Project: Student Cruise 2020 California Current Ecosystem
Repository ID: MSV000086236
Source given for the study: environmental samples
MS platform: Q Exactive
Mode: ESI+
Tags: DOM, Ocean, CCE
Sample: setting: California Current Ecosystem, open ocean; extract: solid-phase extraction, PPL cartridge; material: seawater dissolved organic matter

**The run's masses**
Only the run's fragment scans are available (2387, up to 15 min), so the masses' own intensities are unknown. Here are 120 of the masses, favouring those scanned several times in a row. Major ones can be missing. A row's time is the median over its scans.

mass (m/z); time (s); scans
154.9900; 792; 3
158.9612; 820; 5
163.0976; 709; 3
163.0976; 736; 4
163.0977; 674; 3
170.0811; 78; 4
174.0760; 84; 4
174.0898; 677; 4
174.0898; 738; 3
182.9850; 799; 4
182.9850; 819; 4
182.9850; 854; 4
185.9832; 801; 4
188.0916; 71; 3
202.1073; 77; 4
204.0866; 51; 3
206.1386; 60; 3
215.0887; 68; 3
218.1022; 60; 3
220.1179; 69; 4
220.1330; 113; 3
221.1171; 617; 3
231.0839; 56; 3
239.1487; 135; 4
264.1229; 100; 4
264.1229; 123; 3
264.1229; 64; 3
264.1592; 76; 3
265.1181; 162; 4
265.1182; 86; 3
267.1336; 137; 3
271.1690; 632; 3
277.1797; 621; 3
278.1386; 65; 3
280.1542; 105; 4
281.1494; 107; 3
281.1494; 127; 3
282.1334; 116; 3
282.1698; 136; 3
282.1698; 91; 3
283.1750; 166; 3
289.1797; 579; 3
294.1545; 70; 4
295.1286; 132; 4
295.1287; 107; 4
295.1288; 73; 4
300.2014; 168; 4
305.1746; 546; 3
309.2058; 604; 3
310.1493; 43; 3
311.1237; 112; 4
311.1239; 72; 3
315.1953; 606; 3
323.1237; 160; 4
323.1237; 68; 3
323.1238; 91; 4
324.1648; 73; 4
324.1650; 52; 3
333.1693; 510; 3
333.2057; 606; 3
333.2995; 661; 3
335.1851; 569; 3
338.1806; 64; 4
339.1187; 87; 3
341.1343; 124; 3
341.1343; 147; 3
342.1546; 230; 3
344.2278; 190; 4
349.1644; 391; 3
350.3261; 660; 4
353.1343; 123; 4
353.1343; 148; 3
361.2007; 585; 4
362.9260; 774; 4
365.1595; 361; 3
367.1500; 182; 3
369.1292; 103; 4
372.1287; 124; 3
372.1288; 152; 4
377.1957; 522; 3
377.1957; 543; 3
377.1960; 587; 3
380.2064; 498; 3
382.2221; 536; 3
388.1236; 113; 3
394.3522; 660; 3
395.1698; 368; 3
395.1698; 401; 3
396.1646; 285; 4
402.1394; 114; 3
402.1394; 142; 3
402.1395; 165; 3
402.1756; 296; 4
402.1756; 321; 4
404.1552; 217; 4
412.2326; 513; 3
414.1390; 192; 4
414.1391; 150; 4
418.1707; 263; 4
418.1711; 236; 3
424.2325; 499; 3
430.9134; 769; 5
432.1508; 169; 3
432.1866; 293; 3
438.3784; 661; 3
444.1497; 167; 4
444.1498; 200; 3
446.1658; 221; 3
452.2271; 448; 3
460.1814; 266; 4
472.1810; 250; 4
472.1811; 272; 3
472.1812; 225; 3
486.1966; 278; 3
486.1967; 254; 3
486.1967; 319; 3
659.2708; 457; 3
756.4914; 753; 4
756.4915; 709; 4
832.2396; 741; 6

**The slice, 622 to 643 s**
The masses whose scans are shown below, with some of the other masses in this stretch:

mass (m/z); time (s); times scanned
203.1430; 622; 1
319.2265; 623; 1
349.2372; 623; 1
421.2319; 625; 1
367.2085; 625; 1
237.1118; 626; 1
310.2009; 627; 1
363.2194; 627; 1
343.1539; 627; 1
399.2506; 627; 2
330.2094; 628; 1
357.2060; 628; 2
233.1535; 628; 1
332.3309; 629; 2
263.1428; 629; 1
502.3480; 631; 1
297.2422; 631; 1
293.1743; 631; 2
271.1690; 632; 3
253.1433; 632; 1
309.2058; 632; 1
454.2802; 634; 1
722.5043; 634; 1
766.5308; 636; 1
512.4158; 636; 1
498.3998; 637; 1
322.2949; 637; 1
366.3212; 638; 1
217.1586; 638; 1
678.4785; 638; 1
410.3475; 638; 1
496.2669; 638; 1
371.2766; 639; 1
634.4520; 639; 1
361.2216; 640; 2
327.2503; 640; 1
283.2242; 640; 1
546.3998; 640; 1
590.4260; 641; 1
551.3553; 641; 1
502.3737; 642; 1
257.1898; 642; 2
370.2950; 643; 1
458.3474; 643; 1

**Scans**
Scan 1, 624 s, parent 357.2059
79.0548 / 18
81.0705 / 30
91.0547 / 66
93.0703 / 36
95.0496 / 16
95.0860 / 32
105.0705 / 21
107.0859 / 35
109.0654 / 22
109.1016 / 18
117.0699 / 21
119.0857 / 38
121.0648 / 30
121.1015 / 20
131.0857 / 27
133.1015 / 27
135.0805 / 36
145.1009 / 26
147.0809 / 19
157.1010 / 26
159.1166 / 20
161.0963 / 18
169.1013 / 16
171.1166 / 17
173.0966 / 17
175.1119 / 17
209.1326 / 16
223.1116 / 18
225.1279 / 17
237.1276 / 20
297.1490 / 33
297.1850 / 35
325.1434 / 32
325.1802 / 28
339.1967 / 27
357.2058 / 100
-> The ion is C22H29O4+. (p = 1.00).
Annotated peaks: 357.2058 C22H29O4+ precursor | 339.1967 C22H27O3+ | 325.1802 C21H25O3+ | 297.1850 C20H25O2+ | 297.1490 C19H21O3+ | 237.1276 C17H17O+ | 225.1279 C16H17O+ | 223.1116 C16H15O+ | 209.1326 C16H17+ | 175.1119 C12H15O+ | 171.1166 C13H15+ | 169.1013 C13H13+ | 161.0963 C11H13O+ | 159.1166 C12H15+ | 157.1010 C12H13+ | 147.0809 C10H11O+ | 145.1009 C11H13+ | 135.0805 C9H11O+ | 133.1015 C10H13+ | 131.0857 C10H11+ | 121.1015 C9H13+ | 121.0648 C8H9O+ | 119.0857 C9H11+ | 117.0699 C9H9+ | 109.1016 C8H13+ | 109.0654 C7H9O+ | 107.0859 C8H11+ | 105.0705 C8H9+ | 95.0860 C7H11+ | 95.0496 C6H7O+ | 93.0703 C7H9+ | 91.0547 C7H7+ | 81.0705 C6H9+ | 79.0548 C6H7+

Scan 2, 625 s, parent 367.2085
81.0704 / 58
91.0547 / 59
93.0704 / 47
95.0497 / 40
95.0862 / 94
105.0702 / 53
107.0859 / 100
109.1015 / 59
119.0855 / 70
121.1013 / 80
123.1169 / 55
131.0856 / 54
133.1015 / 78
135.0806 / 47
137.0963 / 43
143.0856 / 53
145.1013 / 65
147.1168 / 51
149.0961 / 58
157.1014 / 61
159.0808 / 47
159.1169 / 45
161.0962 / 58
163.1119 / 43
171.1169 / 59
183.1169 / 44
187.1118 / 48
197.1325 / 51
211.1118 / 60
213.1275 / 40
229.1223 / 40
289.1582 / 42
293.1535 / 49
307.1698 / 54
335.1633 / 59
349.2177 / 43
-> Ion formula probably C18H32NaO6+. Another ion of the same compound would help confirm this. (p = 0.70).
Annotated peaks: 229.1223 C15H17O2+ | 213.1275 C15H17O+ | 211.1118 C15H15O+ | 197.1325 C15H17+ | 187.1118 C13H15O+ | 183.1169 C14H15+ | 171.1169 C13H15+ | 163.1119 C11H15O+ | 161.0962 C11H13O+ | 159.1169 C12H15+ | 159.0808 C11H11O+ | 157.1014 C12H13+ | 149.0961 C10H13O+ | 147.1168 C11H15+ | 145.1013 C11H13+ | 143.0856 C11H11+ | 137.0963 C9H13O+ | 135.0806 C9H11O+ | 133.1015 C10H13+ | 131.0856 C10H11+ | 123.1169 C9H15+ | 121.1013 C9H13+ | 119.0855 C9H11+ | 109.1015 C8H13+ | 107.0859 C8H11+ | 105.0702 C8H9+ | 95.0862 C7H11+ | 95.0497 C6H7O+ | 93.0704 C7H9+ | 91.0547 C7H7+ | 81.0704 C6H9+

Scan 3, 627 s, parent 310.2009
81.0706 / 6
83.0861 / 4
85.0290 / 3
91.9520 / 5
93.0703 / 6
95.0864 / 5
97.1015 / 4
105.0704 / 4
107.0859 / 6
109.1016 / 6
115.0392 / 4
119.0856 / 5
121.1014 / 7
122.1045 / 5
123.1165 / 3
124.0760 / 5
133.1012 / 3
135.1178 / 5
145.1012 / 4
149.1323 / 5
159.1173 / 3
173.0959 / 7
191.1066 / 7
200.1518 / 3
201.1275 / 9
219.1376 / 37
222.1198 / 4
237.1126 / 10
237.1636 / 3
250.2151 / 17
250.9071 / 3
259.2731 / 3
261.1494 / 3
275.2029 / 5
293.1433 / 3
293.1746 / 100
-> C17H28NO4+; most likely C17H24O4 as [M+NH4]+. No structure assigned. (p = 0.91).
Annotated peaks: 293.1746 C17H25O4+ | 237.1126 C13H17O4+ | 219.1376 C14H19O2+ | 201.1275 C14H17O+ | 191.1066 C12H15O2+ | 149.1323 C11H17+ | 145.1012 C11H13+ | 135.1178 C10H15+ | 121.1014 C9H13+ | 119.0856 C9H11+ | 109.1016 C8H13+ | 107.0859 C8H11+ | 105.0704 C8H9+ | 97.1015 C7H13+ | 95.0864 C7H11+ | 93.0703 C7H9+ | 81.0706 C6H9+

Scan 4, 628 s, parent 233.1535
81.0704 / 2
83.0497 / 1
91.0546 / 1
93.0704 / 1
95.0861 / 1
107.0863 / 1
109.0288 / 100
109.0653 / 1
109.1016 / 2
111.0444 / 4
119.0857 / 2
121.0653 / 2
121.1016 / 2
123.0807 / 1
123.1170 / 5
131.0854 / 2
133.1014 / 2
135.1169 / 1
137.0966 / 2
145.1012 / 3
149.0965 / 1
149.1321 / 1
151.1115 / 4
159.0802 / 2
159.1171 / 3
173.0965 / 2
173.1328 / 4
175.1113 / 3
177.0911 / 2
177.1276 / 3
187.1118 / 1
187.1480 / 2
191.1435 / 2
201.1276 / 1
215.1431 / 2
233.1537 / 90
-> The ion is C15H21O2+. (p = 1.00).
Annotated peaks: 233.1537 C15H21O2+ precursor | 151.1115 C10H15O+ | 123.1170 C9H15+ | 109.0288 C6H5O2+

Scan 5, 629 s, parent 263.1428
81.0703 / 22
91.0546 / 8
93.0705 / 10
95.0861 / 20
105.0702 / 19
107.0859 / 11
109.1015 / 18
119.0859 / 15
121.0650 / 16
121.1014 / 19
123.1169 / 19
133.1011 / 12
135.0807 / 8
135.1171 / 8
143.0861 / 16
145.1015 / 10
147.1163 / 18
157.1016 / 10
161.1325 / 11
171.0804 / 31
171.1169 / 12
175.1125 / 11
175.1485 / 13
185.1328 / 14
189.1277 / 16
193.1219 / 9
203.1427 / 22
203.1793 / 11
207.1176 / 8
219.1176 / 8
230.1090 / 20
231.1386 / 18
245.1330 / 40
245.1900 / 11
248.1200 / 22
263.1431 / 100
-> The ion is C19H19O+. (p = 0.99).
Annotated peaks: 263.1431 C19H19O+ precursor | 248.1200 C18H16O+• | 245.1330 C19H17+ | 230.1090 C18H14+• | 219.1176 C17H15+ | 207.1176 C16H15+ | 175.1125 C12H15O+ | 171.1169 C13H15+ | 171.0804 C12H11O+ | 157.1016 C12H13+ | 147.1163 C11H15+ | 145.1015 C11H13+ | 143.0861 C11H11+ | 135.0807 C9H11O+ | 133.1011 C10H13+ | 121.1014 C9H13+ | 121.0650 C8H9O+ | 119.0859 C9H11+ | 109.1015 C8H13+ | 107.0859 C8H11+ | 105.0702 C8H9+ | 95.0861 C7H11+ | 93.0705 C7H9+ | 91.0546 C7H7+ | 81.0703 C6H9+

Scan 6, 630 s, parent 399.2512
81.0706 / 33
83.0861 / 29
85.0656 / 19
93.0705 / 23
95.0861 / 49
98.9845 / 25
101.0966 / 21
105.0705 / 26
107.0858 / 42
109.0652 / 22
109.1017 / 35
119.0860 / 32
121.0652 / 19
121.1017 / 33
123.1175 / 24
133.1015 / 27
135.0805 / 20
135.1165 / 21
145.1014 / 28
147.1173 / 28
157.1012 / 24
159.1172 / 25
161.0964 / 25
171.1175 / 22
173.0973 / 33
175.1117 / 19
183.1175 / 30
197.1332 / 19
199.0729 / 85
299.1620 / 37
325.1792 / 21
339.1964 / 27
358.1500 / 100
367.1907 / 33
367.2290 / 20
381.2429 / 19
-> The ion is C18H40O7P+. A better scan would help confirm this. (p = 0.91).
Annotated peaks: 325.1792 C14H30O6P+ | 299.1620 C12H28O6P+ | 199.0729 C6H16O5P+ | 197.1332 C15H17+ | 183.1175 C14H15+ | 175.1117 C12H15O+ | 171.1175 C13H15+ | 161.0964 C11H13O+ | 159.1172 C12H15+ | 157.1012 C12H13+ | 147.1173 C11H15+ | 145.1014 C11H13+ | 135.1165 C10H15+ | 135.0805 C9H11O+ | 133.1015 C10H13+ | 123.1175 C9H15+ | 121.1017 C9H13+ | 121.0652 C8H9O+ | 119.0860 C9H11+ | 109.1017 C8H13+ | 109.0652 C7H9O+ | 107.0858 C8H11+ | 105.0705 C8H9+ | 101.0966 C6H13O+ | 98.9845 H4O4P+ | 95.0861 C7H11+ | 93.0705 C7H9+ | 85.0656 C5H9O+ | 83.0861 C6H11+ | 81.0706 C6H9+

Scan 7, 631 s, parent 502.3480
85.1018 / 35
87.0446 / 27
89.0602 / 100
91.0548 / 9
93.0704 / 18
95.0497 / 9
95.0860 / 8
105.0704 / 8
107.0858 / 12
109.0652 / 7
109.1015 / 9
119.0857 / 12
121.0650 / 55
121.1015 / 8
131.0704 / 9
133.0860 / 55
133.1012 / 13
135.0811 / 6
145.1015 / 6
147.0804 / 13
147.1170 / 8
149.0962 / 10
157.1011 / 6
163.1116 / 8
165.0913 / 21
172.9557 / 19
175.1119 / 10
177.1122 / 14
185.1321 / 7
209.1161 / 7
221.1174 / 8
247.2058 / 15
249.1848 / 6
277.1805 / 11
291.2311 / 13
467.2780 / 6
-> By mass alone: 157.1011 C12H13+, 149.0962 C10H13O+, 147.1170 C11H15+, 145.1015 C11H13+, 135.0811 C9H11O+, 133.1012 C10H13+, 133.0860 C6H13O3+, 131.0704 C6H11O3+, 121.1015 C9H13+, 121.0650 C8H9O+, 119.0857 C9H11+, 109.1015 C8H13+, 109.0652 C7H9O+, 107.0858 C8H11+, 105.0704 C8H9+, 95.0860 C7H11+, 95.0497 C6H7O+, 93.0704 C7H9+, 91.0548 C7H7+, 89.0602 C4H9O2+, 87.0446 C4H7O2+, 85.1018 C6H13+. Formula candidates: C25H48N3O7+, score 0.10.

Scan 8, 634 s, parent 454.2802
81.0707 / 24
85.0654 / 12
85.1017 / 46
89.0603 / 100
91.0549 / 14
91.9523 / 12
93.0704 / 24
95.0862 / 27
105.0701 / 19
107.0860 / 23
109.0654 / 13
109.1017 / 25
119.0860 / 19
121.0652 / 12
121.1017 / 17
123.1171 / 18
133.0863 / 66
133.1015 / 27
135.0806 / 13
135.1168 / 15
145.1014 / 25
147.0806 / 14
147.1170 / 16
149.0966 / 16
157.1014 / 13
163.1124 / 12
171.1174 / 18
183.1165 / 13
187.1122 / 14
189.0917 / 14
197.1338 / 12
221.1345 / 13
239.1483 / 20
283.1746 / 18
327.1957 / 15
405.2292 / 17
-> C24H40NO7+; most likely C24H36O7 as [M+NH4]+. No structure assigned. (p = 0.80).
Annotated peaks: 405.2292 C23H33O6+ | 327.1957 C21H27O3+ | 197.1338 C15H17+ | 189.0917 C12H13O2+ | 187.1122 C13H15O+ | 183.1165 C14H15+ | 171.1174 C13H15+ | 163.1124 C11H15O+ | 157.1014 C12H13+ | 149.0966 C10H13O+ | 147.1170 C11H15+ | 147.0806 C10H11O+ | 145.1014 C11H13+ | 135.1168 C10H15+ | 135.0806 C9H11O+ | 133.1015 C10H13+ | 123.1171 C9H15+ | 121.1017 C9H13+ | 121.0652 C8H9O+ | 119.0860 C9H11+ | 109.1017 C8H13+ | 109.0654 C7H9O+ | 107.0860 C8H11+ | 105.0701 C8H9+ | 95.0862 C7H11+ | 93.0704 C7H9+ | 91.0549 C7H7+ | 85.1017 C6H13+ | 85.0654 C5H9O+ | 81.0707 C6H9+

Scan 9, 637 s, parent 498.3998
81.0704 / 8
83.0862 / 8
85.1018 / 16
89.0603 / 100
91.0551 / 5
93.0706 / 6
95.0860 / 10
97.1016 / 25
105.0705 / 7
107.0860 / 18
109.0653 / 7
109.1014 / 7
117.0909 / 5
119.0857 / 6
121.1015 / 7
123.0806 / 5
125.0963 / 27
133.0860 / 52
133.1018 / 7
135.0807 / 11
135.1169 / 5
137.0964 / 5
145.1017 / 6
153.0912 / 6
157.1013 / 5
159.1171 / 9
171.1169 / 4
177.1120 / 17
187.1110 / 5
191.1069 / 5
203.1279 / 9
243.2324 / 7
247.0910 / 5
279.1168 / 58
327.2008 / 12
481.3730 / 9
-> Tentatively CCCCCCCCCCCOCCOCCOCCOCCOCCOCCOCCO or a related isomer (C25H52O8, [M+NH4]+). (p = 0.51). Likely class: Organooxygen compounds.
Ranked candidates for C25H52O8 [M+NH4]+: CCCCCCCCCCCOCCOCCOCCOCCOCCOCCOCCO (27%) | something else (73%)
Annotated peaks: 481.3730 C25H53O8+ | 327.2008 C14H31O8+ | 243.2324 C15H31O2+ | 203.1279 C10H19O4+ | 191.1069 C12H15O2+ | 177.1120 C8H17O4+ | 171.1169 C13H15+ | 159.1171 C12H15+ | 157.1013 C12H13+ | 153.0912 C9H13O2+ | 145.1017 C11H13+ | 137.0964 C9H13O+ | 135.1169 C10H15+ | 135.0807 C9H11O+ | 133.1018 C10H13+ | 133.0860 C6H13O3+ | 125.0963 C8H13O+ | 123.0806 C8H11O+ | 121.1015 C9H13+ | 119.0857 C9H11+ | 117.0909 C6H13O2+ | 109.1014 C8H13+ | 109.0653 C7H9O+ | 107.0860 C8H11+ | 105.0705 C8H9+ | 97.1016 C7H13+ | 95.0860 C7H11+ | 93.0706 C7H9+ | 91.0551 C7H7+ | 89.0603 C4H9O2+ | 85.1018 C6H13+ | 83.0862 C6H11+ | 81.0704 C6H9+

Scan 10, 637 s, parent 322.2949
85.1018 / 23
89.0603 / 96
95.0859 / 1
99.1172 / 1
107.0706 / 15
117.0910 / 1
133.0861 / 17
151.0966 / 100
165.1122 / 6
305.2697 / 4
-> Tentatively 2-[2-(2-undecoxyethoxy)ethoxy]ethanol, CCCCCCCCCCCOCCOCCOCCO or a related isomer (C17H36O4, [M+NH4]+). (p = 0.69). Likely class: Organooxygen compounds.
Annotated peaks: 165.1122 C7H17O4+ | 151.0966 C6H15O4+ | 107.0706 C4H11O3+ | 85.1018 C6H13+

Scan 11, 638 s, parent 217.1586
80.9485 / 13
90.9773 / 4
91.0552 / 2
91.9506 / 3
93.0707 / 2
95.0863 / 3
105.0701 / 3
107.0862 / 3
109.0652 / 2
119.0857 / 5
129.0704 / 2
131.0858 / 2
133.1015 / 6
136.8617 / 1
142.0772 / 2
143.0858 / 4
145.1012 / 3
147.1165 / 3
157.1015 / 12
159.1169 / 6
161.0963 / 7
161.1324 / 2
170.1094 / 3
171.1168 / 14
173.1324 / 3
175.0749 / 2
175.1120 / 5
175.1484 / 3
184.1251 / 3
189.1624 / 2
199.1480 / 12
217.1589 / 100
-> The ion is C15H21O+. (p = 1.00).
Annotated peaks: 217.1589 C15H21O+ precursor | 199.1480 C15H19+ | 184.1251 C14H16+• | 175.1484 C13H19+ | 175.1120 C12H15O+ | 173.1324 C13H17+ | 171.1168 C13H15+ | 170.1094 C13H14+• | 161.1324 C12H17+ | 161.0963 C11H13O+ | 159.1169 C12H15+ | 157.1015 C12H13+ | 147.1165 C11H15+ | 145.1012 C11H13+ | 143.0858 C11H11+ | 142.0772 C11H10+• | 133.1015 C10H13+ | 131.0858 C10H11+ | 129.0704 C10H9+ | 119.0857 C9H11+ | 109.0652 C7H9O+ | 107.0862 C8H11+ | 105.0701 C8H9+ | 95.0863 C7H11+ | 93.0707 C7H9+ | 91.0552 C7H7+

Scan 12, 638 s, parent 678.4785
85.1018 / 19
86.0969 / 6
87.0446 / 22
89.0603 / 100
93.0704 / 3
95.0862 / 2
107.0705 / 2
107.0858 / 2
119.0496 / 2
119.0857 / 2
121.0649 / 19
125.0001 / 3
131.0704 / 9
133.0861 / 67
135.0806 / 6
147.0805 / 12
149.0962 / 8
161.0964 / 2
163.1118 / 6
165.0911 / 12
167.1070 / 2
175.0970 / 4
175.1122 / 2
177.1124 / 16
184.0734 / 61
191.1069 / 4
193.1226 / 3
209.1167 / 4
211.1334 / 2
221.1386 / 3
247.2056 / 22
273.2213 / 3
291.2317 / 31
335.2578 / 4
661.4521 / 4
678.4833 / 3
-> By mass alone: 149.0962 C10H13O+, 135.0806 C9H11O+, 133.0861 C6H13O3+, 131.0704 C6H11O3+, 121.0649 C8H9O+, 89.0603 C4H9O2+, 87.0446 C4H7O2+, 86.0969 C5H12N+, 85.1018 C6H13+.

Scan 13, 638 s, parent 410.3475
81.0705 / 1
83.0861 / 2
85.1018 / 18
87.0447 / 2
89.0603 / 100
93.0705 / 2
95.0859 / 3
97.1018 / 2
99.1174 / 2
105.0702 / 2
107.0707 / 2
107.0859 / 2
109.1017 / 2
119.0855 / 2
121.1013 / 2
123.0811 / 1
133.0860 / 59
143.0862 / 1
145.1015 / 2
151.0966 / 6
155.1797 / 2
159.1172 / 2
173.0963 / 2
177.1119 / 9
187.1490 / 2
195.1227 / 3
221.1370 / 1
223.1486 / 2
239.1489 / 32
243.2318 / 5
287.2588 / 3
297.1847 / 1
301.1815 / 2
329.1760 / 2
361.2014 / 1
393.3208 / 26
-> Tentatively 2-[2-[2-[2-(2-undecoxyethoxy)ethoxy]ethoxy]ethoxy]ethanol, CCCCCCCCCCCOCCOCCOCCOCCOCCO or a related isomer (C21H44O6, [M+NH4]+). (p = 0.65). Likely class: Organooxygen compounds.
Annotated peaks: 393.3208 C21H45O6+ | 239.1489 C10H23O6+ | 151.0966 C6H15O4+ | 85.1018 C6H13+

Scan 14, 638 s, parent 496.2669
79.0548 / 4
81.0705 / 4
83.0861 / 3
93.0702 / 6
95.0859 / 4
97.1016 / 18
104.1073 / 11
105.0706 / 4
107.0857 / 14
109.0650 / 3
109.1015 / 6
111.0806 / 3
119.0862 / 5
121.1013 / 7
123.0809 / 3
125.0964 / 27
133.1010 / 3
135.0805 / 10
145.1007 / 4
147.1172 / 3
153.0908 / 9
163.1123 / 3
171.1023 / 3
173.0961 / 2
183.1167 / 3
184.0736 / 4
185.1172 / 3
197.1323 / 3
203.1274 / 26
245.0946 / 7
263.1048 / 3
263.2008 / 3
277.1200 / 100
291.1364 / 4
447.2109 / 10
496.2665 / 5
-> C23H43ClNO8+; most likely C23H39ClO8 as [M+NH4]+. No structure assigned. (p = 0.76). Likely class: Carboxylic acids and derivatives.
Annotated peaks: 496.2665 C23H43ClNO8+ precursor | 291.1364 C14H24ClO4+ | 277.1200 C13H22ClO4+ | 245.0946 C12H18ClO3+ | 203.1274 C10H19O4+ | 153.0908 C9H13O2+ | 135.0805 C9H11O+ | 125.0964 C8H13O+ | 121.1013 C9H13+ | 119.0862 C9H11+ | 109.1015 C8H13+ | 107.0857 C8H11+ | 97.1016 C7H13+ | 95.0859 C7H11+ | 93.0702 C7H9+ | 81.0705 C6H9+

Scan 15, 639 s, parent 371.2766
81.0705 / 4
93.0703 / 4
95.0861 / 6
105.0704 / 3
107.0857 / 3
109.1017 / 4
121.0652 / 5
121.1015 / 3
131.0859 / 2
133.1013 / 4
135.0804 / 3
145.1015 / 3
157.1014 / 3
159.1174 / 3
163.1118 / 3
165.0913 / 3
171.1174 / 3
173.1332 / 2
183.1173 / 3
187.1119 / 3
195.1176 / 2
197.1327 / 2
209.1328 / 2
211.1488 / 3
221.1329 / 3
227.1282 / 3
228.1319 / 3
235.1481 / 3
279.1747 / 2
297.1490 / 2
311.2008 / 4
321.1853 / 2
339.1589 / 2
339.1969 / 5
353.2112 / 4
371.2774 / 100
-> The ion is C19H40NaO5+. Another ion of the same compound would help confirm this.

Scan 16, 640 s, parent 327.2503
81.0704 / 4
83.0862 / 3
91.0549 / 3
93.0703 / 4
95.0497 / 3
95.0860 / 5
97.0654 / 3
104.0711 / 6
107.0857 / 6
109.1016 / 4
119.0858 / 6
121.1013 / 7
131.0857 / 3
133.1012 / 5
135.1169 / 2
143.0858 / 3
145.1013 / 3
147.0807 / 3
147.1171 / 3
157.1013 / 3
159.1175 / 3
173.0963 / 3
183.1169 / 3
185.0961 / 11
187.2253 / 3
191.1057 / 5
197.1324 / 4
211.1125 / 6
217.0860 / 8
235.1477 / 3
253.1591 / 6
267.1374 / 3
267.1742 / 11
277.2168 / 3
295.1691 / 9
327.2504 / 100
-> Comes out with scan 10, and together they fit one molecule, C17H36O4, as [M+NH4]+ there and [M+Na]+ here. The ion is then C17H36NaO4+.

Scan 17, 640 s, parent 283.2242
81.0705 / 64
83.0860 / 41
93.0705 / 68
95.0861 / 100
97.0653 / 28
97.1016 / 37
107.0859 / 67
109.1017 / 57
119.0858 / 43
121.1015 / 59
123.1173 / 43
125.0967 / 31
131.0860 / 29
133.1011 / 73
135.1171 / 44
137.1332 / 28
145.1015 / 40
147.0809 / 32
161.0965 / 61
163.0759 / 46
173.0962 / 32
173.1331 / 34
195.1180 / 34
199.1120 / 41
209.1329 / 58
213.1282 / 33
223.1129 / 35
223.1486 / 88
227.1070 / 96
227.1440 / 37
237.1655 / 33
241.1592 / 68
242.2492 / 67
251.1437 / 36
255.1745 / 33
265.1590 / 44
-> By mass alone: 83.0860 C6H11+, 81.0705 C6H9+.

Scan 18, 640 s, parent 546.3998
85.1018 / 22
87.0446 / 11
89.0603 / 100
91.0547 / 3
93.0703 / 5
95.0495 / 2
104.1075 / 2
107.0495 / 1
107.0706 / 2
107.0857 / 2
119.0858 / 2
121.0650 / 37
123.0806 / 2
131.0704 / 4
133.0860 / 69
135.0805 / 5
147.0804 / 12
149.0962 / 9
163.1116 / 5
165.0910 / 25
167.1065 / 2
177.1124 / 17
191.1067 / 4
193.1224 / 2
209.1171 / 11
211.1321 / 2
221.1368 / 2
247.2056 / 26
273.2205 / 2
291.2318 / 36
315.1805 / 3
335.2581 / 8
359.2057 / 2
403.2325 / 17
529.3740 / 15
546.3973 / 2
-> Tentatively CCCCCCCCCc1ccc(OCCOCCOCCOCCOCCOCCOCCO)cc1 or a related isomer (C29H52O8, [M+NH4]+). (p = 0.52). Likely class: Benzene and substituted derivatives.
Ranked candidates for C29H52O8 [M+NH4]+: CCCCCCCCCc1ccc(OCCOCCOCCOCCOCCOCCOCCO)cc1 (22%) | CCCCCCC(C)(C)c1ccc(OCCOCCOCCOCCOCCOCCOCCO)cc1 (18%) | something else (60%)
Annotated peaks: 546.3973 C29H56NO8+ precursor | 529.3740 C29H53O8+ | 403.2325 C20H35O8+ | 291.2318 C19H31O2+ | 247.2056 C17H27O+ | 209.1171 C12H17O3+ | 165.0910 C10H13O2+ | 163.1116 C11H15O+ | 149.0962 C10H13O+ | 147.0804 C10H11O+ | 135.0805 C9H11O+ | 121.0650 C8H9O+ | 93.0703 C7H9+ | 87.0446 C4H7O2+ | 85.1018 C6H13+

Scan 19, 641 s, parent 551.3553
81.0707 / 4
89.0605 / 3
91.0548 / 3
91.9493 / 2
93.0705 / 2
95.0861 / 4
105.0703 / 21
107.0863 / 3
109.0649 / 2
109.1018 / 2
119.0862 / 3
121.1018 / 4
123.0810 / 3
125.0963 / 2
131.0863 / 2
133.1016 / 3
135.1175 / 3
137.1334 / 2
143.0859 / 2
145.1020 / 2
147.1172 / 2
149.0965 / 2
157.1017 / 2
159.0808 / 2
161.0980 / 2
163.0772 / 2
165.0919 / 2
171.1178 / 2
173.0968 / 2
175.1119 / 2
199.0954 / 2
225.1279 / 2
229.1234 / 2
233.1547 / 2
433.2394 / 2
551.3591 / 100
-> Appears at about the same time as scan 18, and together they fit one molecule, C29H52O8, as [M+NH4]+ there and [M+Na]+ here. The ion is then C29H52NaO8+.
Annotated peaks: 551.3591 C29H52NaO8+ precursor | 233.1547 C15H21O2+ | 229.1234 C15H17O2+ | 225.1279 C16H17O+ | 199.0954 C8H16NaO4+ | 175.1119 C12H15O+ | 171.1178 C13H15+ | 165.0919 C10H13O2+ | 159.0808 C11H11O+ | 157.1017 C12H13+ | 149.0965 C10H13O+ | 147.1172 C11H15+ | 145.1020 C11H13+ | 143.0859 C11H11+ | 137.1334 C10H17+ | 135.1175 C10H15+ | 133.1016 C10H13+ | 131.0863 C10H11+ | 125.0963 C8H13O+ | 123.0810 C8H11O+ | 121.1018 C9H13+ | 119.0862 C9H11+ | 109.1018 C8H13+ | 109.0649 C7H9O+ | 107.0863 C8H11+ | 105.0703 C8H9+ | 95.0861 C7H11+ | 93.0705 C7H9+ | 91.0548 C7H7+ | 81.0707 C6H9+

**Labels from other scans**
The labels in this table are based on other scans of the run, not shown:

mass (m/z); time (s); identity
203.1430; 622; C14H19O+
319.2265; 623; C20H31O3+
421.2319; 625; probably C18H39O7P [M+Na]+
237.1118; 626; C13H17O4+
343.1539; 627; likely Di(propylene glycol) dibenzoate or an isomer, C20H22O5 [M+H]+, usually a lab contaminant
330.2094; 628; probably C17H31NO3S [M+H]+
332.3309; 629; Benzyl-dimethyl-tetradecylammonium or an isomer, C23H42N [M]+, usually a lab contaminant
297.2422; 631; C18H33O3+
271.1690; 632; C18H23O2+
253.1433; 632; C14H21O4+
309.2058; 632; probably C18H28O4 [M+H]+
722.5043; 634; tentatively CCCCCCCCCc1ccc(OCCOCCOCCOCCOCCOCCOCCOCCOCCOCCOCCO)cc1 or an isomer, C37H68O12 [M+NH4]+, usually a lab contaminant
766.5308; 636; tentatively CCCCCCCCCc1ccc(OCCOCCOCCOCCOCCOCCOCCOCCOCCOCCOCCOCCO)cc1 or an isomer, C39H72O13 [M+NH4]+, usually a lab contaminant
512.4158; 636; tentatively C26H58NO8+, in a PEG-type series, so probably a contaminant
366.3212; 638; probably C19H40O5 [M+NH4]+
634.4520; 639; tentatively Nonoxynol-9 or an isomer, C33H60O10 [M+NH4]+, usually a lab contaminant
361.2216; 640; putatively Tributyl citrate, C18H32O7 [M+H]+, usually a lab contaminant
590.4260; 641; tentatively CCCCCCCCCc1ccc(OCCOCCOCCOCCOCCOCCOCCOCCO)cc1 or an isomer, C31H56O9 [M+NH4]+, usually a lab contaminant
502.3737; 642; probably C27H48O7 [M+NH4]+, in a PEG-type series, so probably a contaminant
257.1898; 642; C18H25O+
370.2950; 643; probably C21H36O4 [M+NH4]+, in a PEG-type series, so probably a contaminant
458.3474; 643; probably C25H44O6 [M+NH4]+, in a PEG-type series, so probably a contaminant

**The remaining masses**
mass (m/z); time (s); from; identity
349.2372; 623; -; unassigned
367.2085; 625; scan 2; tentatively C18H32NaO6+
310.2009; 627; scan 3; probably C17H24O4 [M+NH4]+
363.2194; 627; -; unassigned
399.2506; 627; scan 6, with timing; probably [M+H]+ of the molecule that gives 421.2319 (C18H39O7P)
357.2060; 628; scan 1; C22H29O4+
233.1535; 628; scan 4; C15H21O2+
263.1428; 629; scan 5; C19H19O+
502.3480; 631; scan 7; unassigned
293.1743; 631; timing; probably [M+H]+ of the molecule that gives 310.2009 (C17H24O4)
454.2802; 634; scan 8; probably C24H36O7 [M+NH4]+
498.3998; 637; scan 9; tentatively CCCCCCCCCCCOCCOCCOCCOCCOCCOCCOCCO or an isomer, C25H52O8 [M+NH4]+, usually a lab contaminant
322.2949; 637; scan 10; tentatively 2-[2-(2-undecoxyethoxy)ethoxy]ethanol or an isomer, C17H36O4 [M+NH4]+, usually a lab contaminant
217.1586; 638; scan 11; C15H21O+
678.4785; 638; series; probably a PEG-type polymer or detergent, one of a series 44.026 Da apart in neutral mass
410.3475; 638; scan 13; tentatively 2-[2-[2-[2-(2-undecoxyethoxy)ethoxy]ethoxy]ethoxy]ethanol or an isomer, C21H44O6 [M+NH4]+, usually a lab contaminant
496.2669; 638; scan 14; probably C23H39ClO8 [M+NH4]+
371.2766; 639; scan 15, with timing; probably [M+Na]+ of the molecule that gives 366.3212 (C19H40O5)
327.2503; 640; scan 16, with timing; probably [M+Na]+ of the molecule that gives 322.2949 (tentatively 2-[2-(2-undecoxyethoxy)ethoxy]ethanol or an isomer), usually a lab contaminant
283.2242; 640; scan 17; unassigned
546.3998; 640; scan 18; tentatively CCCCCCCCCc1ccc(OCCOCCOCCOCCOCCOCCOCCO)cc1 or an isomer, C29H52O8 [M+NH4]+, usually a lab contaminant
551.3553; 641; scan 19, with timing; probably [M+Na]+ of the molecule that gives 546.3998 (tentatively CCCCCCCCCc1ccc(OCCOCCOCCOCCOCCOCCOCCO)cc1 or an isomer), usually a lab contaminant

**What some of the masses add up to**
- At 625 s, 2 masses probably come from one molecule, C18H39O7P: 421.2319 [M+Na]+ and 399.2506 [M+H]+.
- At 627 s, 2 masses probably come from one molecule, C17H24O4: 310.2009 [M+NH4]+ and 293.1743 [M+H]+.
- At 637 s, 2 masses probably come from one molecule, tentatively 2-[2-(2-undecoxyethoxy)ethoxy]ethanol or an isomer (C17H36O4), usually a lab contaminant: 322.2949 [M+NH4]+ and 327.2503 [M+Na]+.
- At 638 s, 2 masses probably come from one molecule, C19H40O5: 366.3212 [M+NH4]+ and 371.2766 [M+Na]+.
- At 640 s, 2 masses probably come from one molecule, tentatively CCCCCCCCCc1ccc(OCCOCCOCCOCCOCCOCCOCCO)cc1 or an isomer (C29H52O8), usually a lab contaminant: 546.3998 [M+NH4]+ and 551.3553 [M+Na]+.